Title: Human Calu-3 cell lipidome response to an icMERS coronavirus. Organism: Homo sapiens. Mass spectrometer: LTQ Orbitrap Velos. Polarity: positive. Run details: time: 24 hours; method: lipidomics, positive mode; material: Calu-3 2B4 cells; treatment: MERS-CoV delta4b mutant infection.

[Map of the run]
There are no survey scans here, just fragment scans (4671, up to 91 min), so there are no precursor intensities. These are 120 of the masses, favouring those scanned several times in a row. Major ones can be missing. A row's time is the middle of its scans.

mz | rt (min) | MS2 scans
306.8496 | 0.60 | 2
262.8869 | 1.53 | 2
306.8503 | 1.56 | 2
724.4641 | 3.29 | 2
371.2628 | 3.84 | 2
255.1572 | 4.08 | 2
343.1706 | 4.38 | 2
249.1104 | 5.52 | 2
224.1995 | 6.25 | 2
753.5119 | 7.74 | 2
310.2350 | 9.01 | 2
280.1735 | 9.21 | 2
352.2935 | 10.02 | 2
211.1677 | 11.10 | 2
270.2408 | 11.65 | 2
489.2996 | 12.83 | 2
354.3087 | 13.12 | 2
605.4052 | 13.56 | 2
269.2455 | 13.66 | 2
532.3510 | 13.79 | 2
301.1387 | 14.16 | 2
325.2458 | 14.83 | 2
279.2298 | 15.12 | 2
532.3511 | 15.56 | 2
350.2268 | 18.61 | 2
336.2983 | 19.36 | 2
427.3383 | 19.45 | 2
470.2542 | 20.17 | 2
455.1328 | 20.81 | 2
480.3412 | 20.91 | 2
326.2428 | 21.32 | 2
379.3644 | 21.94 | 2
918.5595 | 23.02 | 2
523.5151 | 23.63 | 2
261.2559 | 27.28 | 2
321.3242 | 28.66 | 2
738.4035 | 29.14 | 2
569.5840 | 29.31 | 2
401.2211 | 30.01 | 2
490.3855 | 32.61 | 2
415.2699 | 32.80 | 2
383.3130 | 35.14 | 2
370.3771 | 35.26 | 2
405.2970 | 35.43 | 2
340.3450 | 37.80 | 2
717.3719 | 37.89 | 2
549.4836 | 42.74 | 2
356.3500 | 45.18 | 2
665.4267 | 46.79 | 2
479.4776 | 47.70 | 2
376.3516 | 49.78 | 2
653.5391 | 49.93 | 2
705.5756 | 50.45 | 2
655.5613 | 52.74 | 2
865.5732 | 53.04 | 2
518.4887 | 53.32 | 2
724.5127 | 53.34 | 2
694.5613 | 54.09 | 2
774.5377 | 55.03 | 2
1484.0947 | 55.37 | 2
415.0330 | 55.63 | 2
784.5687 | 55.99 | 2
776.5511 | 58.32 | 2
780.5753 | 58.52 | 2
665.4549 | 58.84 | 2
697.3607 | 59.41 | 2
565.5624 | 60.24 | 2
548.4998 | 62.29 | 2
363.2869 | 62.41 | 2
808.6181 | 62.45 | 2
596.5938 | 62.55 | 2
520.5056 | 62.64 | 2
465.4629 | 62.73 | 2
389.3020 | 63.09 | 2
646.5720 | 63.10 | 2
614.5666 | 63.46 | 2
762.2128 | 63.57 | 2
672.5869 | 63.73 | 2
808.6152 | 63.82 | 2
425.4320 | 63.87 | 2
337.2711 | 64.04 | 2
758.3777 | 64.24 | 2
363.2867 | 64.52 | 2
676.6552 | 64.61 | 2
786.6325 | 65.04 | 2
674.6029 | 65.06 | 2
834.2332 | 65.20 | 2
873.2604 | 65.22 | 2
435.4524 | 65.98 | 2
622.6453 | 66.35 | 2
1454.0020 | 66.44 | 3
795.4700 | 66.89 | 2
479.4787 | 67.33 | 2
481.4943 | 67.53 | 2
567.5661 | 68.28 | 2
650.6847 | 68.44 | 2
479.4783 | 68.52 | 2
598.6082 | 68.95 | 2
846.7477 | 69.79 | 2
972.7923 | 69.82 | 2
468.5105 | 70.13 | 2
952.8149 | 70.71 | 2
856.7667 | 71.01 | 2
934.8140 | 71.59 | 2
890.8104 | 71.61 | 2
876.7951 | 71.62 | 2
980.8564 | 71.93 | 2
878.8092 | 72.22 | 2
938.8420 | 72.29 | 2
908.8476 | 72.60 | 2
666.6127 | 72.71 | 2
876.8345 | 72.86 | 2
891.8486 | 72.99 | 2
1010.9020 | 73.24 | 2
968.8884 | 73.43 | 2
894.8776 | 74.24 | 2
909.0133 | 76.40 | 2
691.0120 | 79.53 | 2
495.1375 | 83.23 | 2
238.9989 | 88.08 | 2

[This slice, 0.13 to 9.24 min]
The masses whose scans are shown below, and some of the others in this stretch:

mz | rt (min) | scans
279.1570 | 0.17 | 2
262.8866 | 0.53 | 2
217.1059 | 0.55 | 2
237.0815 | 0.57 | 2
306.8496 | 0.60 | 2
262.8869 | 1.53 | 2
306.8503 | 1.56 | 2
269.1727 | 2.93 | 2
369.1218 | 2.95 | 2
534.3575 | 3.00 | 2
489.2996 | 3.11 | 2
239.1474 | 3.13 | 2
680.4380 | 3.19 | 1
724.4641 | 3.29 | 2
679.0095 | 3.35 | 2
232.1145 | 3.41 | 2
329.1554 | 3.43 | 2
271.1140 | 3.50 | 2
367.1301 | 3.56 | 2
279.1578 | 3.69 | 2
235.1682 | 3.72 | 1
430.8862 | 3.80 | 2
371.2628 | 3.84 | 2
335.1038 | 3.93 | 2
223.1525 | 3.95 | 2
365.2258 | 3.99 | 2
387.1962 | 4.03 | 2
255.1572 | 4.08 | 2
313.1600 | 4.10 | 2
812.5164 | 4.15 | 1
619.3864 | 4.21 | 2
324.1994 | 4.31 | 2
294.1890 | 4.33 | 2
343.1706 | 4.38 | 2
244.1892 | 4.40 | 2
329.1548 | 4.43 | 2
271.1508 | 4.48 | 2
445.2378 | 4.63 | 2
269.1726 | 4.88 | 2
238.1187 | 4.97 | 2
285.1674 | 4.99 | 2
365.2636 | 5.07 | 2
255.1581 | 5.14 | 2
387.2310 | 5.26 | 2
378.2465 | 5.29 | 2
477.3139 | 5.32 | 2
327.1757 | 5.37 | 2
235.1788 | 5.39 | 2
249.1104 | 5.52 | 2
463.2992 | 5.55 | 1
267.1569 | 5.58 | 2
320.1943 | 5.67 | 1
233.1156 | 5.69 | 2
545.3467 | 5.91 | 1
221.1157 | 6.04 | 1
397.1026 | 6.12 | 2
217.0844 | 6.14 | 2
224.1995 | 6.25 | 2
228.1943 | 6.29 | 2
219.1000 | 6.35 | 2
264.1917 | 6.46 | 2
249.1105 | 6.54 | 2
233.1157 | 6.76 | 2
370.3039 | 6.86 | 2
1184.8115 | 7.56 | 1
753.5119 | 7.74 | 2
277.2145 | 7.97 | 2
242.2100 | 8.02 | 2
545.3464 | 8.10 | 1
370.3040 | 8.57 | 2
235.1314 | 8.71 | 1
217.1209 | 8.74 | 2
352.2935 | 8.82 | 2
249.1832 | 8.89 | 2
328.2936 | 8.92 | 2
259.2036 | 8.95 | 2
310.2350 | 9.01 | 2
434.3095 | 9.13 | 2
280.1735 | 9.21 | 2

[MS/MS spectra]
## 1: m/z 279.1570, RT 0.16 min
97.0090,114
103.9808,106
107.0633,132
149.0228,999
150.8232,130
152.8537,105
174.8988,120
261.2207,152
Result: C16H23O4+; most likely C16H22O4 as [M+H]+. No structure assigned. Estimated probability 0.85. Class: Benzene and substituted derivatives.
Chance of each structure for C16H22O4 [M+H]+: Octyl hydrogen phthalate, CCCCCCCCOC(=O)c1ccccc1C(=O)O: 22% | Diisobutyl phthalate, CC(C)COC(=O)c1ccccc1C(=O)OCC(C)C: 6% | Dibutyl phthalate, CCCCOC(=O)c1ccccc1C(=O)OCCCC: 5% | something else: 67%
Assigned peaks: 149.0228: C8H5O3+

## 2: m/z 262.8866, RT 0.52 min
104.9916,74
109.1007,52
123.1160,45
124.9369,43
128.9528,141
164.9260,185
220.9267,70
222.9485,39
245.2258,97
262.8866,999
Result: Reads as inorganic or metal-containing ion. Estimated probability 0.80.

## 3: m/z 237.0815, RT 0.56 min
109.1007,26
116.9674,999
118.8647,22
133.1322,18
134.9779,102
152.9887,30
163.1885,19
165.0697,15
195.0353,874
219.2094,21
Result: Reads as inorganic or metal-containing ion. Estimated probability 0.93.

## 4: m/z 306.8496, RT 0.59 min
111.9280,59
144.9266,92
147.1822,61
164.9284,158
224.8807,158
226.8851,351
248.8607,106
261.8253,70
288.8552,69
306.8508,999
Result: Reads as inorganic or metal-containing ion. Estimated probability 0.80.

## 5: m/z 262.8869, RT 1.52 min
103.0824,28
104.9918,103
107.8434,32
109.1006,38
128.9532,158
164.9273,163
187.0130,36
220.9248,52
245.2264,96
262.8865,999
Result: Reads as inorganic or metal-containing ion. This scan alone may not settle the call. Estimated probability 0.78.

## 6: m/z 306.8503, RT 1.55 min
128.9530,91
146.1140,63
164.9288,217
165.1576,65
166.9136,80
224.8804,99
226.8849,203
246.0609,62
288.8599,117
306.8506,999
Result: Reads as inorganic or metal-containing ion. Estimated probability 0.80.

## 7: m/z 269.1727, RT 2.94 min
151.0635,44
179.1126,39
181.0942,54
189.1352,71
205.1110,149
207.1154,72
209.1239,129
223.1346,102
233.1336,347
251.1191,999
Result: Composition C15H25O4+; not identified further. This scan alone may not settle the call. Much of the strong signal is not assigned to this ion.

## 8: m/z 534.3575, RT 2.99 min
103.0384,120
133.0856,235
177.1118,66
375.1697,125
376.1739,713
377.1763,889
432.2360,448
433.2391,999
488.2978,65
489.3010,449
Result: Precursor loses C2H7N to 489.3010. Small ions: 133.0856 C6H13O3+, 103.0384 C4H7O3+. Often a marker: 133.0856 (polyethylene glycol unit); isomers are possible.

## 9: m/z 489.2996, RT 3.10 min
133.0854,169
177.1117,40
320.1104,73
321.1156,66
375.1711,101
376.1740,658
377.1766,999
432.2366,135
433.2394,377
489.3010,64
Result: Precursor loses C4H8 to 433.2394. Small ions: 133.0854 C6H13O3+. Often a marker: 133.0854 (polyethylene glycol unit); isomers are possible.

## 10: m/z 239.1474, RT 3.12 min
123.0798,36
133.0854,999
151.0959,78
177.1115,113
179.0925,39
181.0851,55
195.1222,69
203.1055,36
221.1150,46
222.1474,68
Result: Likely pentaethylene glycol, OCCOCCOCCOCCOCCO or a close isomer (C10H22O6, [M+H]+). Estimated probability 0.88. Class: Organooxygen compounds.
Chance of each structure for C10H22O6 [M+H]+: pentaethylene glycol, OCCOCCOCCOCCOCCO: 43% | something else: 57%
Assigned peaks: 133.0854: C6H13O3+ | 151.0959: C6H15O4+ | 177.1115: C8H17O4+ | 195.1222: C8H19O5+

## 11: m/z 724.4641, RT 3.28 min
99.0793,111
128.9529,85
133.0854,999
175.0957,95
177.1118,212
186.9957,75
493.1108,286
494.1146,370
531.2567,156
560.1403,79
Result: Small ions: 133.0854 C6H13O3+. Often a marker: 133.0854 (polyethylene glycol unit); isomers are possible.

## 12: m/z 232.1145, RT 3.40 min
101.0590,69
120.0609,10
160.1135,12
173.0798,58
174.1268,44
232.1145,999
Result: Ion formula probably C8H19NNaO5+. This ion alone may not settle the call. Estimated probability 0.70.
Assigned peaks: 101.0590: C5H9O2+ | 173.0798: C8H13O4+ | 232.1145: precursor

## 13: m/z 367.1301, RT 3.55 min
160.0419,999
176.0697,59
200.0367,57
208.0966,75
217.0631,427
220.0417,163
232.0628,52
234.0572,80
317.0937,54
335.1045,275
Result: Likely COC(=O)C(NC(=O)Cc1ccccc1)C1NC(C(=O)O)C(C)(C)S1 (C17H22N2O5S, [M+H]+). Estimated probability 0.72. Class: Carboxylic acids and derivatives.
Chance of each structure for C17H22N2O5S [M+H]+: COC(=O)C(NC(=O)Cc1ccccc1)C1NC(C(=O)O)C(C)(C)S1: 72% | something else: 28%
Assigned peaks: 160.0419: C6H10NO2S+ | 176.0697: C10H10NO2+ | 200.0367: C8H10NO3S+ | 208.0966: C11H14NO3+ | 220.0417: C11H10NO2S+ | 232.0628: C9H14NO4S+ | 234.0572: C12H12NO2S+ | 317.0937: C16H17N2O3S+ | 335.1045: C16H19N2O4S+

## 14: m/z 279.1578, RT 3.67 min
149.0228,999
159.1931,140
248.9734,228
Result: Ion formula probably C16H23O4+. Estimated probability 0.51.
Chance of each structure for C16H22O4 [M+H]+: Dibutyl phthalate, CCCCOC(=O)c1ccccc1C(=O)OCCCC: 27% | something else: 73%
Assigned peaks: 149.0228: C8H5O3+

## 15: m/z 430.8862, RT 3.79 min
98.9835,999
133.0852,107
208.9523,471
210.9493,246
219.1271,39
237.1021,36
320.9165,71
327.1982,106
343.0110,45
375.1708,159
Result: Reads as inorganic or metal-containing ion. Estimated probability 0.80.

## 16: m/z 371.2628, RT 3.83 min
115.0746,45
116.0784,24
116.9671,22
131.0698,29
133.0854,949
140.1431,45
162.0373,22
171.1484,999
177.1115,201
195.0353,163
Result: Small ions: 171.1484 C9H19N2O+, 133.0854 C6H13O3+. Often a marker: 133.0854 (polyethylene glycol unit); isomers are possible. Candidate ion formulas, none certain: C18H35N4O4+ 0.35.

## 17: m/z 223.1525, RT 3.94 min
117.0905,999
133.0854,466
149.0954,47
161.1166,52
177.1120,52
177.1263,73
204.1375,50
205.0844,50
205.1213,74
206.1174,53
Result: Tentatively 3,6,9,12-Tetraoxatetradecan-1-ol, CCOCCOCCOCCOCCO (C10H22O5, [M+H]+). Estimated probability 0.67. Class: Organooxygen compounds.
Chance of each structure for C10H22O5 [M+H]+: 3,6,9,12-Tetraoxatetradecan-1-ol, CCOCCOCCOCCOCCO: 67% | something else: 33%
Assigned peaks: 117.0905: C6H13O2+ | 133.0854: C6H13O3+ | 161.1166: C8H17O3+ | 177.1120: C8H17O4+

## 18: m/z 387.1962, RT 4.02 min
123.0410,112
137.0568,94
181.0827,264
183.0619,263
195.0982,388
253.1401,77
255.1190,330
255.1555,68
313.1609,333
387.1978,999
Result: C17H32NaO8+; most likely C17H32O8 as [M+Na]+. No structure assigned. Estimated probability 0.86.
Assigned peaks: 123.0410: C5H8NaO2+ | 137.0568: C6H10NaO2+ | 181.0827: C8H14NaO3+ | 183.0619: C7H12NaO4+ | 195.0982: C9H16NaO3+ | 253.1401: C12H22NaO4+ | 255.1190: C11H20NaO5+ | 255.1555: C12H24NaO4+ | 313.1609: C14H26NaO6+ | 387.1978: precursor

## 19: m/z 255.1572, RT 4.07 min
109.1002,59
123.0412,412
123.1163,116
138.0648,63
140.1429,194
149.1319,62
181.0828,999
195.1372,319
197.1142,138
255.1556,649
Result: Ion formula probably C12H24NaO4+. Estimated probability 0.69.
Assigned peaks: 109.1002: C8H13+ | 123.0412: C5H8NaO2+ | 123.1163: C9H15+ | 149.1319: C11H17+ | 181.0828: C8H14NaO3+ | 195.1372: C12H19O2+ | 197.1142: C9H18NaO3+ | 255.1556: precursor

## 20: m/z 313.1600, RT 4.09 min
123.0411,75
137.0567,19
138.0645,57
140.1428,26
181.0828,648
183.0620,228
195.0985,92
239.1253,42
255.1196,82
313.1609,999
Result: C14H26NaO6+; most likely C14H26O6 as [M+Na]+. No structure assigned. Estimated probability 0.87.
Assigned peaks: 123.0411: C5H8NaO2+ | 181.0828: C8H14NaO3+ | 183.0620: C7H12NaO4+ | 195.0985: C9H16NaO3+ | 239.1253: C11H20NaO4+ | 255.1196: C11H20NaO5+ | 313.1609: precursor

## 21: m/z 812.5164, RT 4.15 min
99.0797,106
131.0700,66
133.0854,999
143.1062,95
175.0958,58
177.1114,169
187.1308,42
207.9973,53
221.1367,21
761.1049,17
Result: Small ions: 143.1062 C8H15O2+, 133.0854 C6H13O3+, 131.0700 C6H11O3+. Often a marker: 133.0854 (polyethylene glycol unit); isomers are possible.

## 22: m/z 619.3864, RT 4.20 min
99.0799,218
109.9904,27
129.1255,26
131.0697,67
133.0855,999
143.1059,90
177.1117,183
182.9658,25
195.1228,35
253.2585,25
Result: Small ions: 143.1059 C8H15O2+, 133.0855 C6H13O3+, 131.0697 C6H11O3+, 99.0799 C6H11O+. Often a marker: 133.0855 (polyethylene glycol unit); isomers are possible.

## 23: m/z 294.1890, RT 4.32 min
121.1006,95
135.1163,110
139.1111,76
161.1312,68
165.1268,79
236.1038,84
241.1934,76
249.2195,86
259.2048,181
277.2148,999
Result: Small ions: 165.1268 C11H17O+, 139.1111 C9H15O+, 135.1163 C10H15+, 121.1006 C9H13+.

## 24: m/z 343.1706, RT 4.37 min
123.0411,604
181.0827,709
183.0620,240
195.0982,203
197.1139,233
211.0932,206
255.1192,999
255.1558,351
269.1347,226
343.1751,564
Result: Precursor loses C6H10O4 to 197.1139. Candidate ion formulas, none certain: C15H28NaO7+ 0.14.

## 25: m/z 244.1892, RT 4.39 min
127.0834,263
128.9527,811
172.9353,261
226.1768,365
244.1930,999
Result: Ion formula probably C13H26NO3+. This scan alone may not settle the call.

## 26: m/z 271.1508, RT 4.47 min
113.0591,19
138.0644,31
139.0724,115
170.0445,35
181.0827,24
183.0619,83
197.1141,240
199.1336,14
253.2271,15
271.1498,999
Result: No confident match or formula.

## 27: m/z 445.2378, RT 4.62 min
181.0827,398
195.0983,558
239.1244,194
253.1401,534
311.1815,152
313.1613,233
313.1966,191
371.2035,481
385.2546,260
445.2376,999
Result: Ion formula probably C20H38NaO9+. Estimated probability 0.69.
Assigned peaks: 181.0827: C8H14NaO3+ | 195.0983: C9H16NaO3+ | 239.1244: C11H20NaO4+ | 253.1401: C12H22NaO4+ | 311.1815: C15H28NaO5+ | 313.1613: C14H26NaO6+ | 313.1966: C15H30NaO5+ | 371.2035: C17H32NaO7+ | 445.2376: precursor

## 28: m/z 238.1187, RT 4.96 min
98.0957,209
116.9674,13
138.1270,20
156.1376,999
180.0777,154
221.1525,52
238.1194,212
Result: Small ions: 156.1376 C9H18NO+, 98.0957 C6H12N+. Candidate ion formulas, none certain: C9H21NO4P+ 0.32.

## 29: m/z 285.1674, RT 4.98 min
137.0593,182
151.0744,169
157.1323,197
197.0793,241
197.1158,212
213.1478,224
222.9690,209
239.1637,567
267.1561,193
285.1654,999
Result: Composition C15H25O5+; not identified further.

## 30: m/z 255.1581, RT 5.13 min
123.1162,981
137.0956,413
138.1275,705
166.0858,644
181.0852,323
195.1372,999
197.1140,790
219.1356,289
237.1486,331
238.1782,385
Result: Ion formula probably C14H23O4+.

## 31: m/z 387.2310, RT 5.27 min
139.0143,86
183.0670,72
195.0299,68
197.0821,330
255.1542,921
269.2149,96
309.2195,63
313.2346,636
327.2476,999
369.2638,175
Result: Ion formula probably C18H36NaO7+. This scan alone may not settle the call.

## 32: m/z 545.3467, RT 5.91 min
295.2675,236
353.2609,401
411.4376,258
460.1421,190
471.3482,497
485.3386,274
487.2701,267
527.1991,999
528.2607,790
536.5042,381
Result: Precursor loses C2H2O3 to 471.3482.

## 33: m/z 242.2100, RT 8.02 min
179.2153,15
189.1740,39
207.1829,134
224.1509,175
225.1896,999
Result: Ion formula probably C14H28NO2+. Much of the strong signal is not assigned to this ion.

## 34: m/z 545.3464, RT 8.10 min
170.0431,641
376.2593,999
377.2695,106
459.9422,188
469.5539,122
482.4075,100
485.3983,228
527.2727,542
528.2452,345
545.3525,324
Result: Ion formula probably C31H50N2O4P+. This ion alone may not settle the call.

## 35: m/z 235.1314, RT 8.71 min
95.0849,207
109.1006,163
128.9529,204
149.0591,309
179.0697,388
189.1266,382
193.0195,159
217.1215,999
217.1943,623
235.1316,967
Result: C14H19O3+; most likely C14H18O3 as [M+H]+. No structure assigned. Estimated probability 0.88.
Assigned peaks: 95.0849: C7H11+ | 109.1006: C8H13+ | 149.0591: C9H9O2+ | 179.0697: C10H11O3+ | 189.1266: C13H17O+ | 217.1215: C14H17O2+ | 235.1316: precursor

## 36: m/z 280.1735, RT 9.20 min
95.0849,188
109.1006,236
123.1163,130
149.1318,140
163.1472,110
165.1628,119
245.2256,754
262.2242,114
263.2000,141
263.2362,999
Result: Ion formula probably C12H26NO6+. The call may need more than this one scan.

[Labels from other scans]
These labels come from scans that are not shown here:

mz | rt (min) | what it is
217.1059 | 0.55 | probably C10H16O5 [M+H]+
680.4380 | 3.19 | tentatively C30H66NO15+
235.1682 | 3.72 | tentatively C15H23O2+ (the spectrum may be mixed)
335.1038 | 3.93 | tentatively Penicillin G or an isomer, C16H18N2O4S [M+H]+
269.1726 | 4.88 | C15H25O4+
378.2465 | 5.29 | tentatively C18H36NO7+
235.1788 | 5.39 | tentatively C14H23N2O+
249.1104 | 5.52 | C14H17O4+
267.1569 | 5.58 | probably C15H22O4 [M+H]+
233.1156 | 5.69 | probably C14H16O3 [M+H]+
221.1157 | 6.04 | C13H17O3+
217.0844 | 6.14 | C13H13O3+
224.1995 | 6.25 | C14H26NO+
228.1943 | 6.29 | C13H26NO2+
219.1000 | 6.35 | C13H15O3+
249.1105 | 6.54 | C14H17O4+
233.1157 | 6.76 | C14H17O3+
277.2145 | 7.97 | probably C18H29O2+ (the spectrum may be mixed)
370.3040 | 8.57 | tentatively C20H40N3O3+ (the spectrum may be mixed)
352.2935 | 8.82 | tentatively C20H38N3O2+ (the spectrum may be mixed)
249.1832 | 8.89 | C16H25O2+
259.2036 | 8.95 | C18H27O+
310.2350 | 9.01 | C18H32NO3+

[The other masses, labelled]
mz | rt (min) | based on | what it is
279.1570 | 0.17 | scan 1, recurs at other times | probably C16H22O4 [M+H]+ (perhaps background, or a peak's tail)
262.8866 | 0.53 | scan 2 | probably an inorganic or metal-containing ion
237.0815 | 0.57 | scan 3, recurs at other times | probably an inorganic or metal-containing ion (perhaps background, or a peak's tail)
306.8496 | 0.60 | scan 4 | probably an inorganic or metal-containing ion
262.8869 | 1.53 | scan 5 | probably an inorganic or metal-containing ion
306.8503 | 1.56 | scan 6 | probably an inorganic or metal-containing ion
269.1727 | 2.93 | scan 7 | probably C15H25O4+ (the spectrum may be mixed)
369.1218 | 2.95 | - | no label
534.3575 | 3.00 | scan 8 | no label
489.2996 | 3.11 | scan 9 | no label
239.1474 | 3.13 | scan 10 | likely pentaethylene glycol or an isomer, C10H22O6 [M+H]+, usually a lab contaminant
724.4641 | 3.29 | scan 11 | no label
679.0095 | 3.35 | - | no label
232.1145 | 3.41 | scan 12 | tentatively C8H19NNaO5+
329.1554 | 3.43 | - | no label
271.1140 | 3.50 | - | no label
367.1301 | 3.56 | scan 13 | likely COC(=O)C(NC(=O)Cc1ccccc1)C1NC(C(=O)O)C(C)(C)S1, C17H22N2O5S [M+H]+
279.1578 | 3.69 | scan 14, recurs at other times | tentatively C16H23O4+ (perhaps background, or a peak's tail)
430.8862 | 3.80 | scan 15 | probably an inorganic or metal-containing ion
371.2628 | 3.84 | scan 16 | no label
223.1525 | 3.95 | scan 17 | tentatively 3,6,9,12-Tetraoxatetradecan-1-ol, C10H22O5 [M+H]+, usually a lab contaminant
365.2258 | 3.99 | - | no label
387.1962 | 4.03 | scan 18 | probably C17H32O8 [M+Na]+
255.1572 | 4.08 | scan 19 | tentatively C12H24NaO4+
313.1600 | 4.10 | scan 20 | probably C14H26O6 [M+Na]+
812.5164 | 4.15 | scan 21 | no label
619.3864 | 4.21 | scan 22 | no label
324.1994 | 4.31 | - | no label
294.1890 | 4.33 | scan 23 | no label
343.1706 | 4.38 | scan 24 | no label
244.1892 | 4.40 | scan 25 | tentatively C13H26NO3+
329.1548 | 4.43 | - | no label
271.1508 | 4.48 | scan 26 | no label
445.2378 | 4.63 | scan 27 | tentatively C20H38NaO9+
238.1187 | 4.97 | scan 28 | no label
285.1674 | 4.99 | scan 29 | probably C15H25O5+
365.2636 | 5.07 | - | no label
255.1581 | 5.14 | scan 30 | tentatively C14H23O4+
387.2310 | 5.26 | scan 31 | tentatively C18H36NaO7+
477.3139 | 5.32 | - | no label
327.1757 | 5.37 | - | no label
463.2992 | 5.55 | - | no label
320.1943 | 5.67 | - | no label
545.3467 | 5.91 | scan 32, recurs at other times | no label (perhaps background, or a peak's tail)
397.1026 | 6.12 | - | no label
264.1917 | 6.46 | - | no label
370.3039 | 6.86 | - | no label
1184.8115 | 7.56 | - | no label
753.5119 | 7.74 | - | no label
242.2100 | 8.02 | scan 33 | tentatively C14H28NO2+ (the spectrum may be mixed)
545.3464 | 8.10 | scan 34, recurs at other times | tentatively C31H50N2O4P+ (perhaps background, or a peak's tail)
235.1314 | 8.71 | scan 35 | probably C14H18O3 [M+H]+
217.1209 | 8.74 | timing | probably [M+H-H2O]+ of the molecule that gives 235.1314 (C14H18O3)
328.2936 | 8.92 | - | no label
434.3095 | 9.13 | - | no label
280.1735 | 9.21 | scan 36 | tentatively C12H26NO6+

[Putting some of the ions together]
- At 8.71 min, 2 masses probably come from one molecule, C14H18O3: 235.1314 [M+H]+ and 217.1209 [M+H-H2O]+.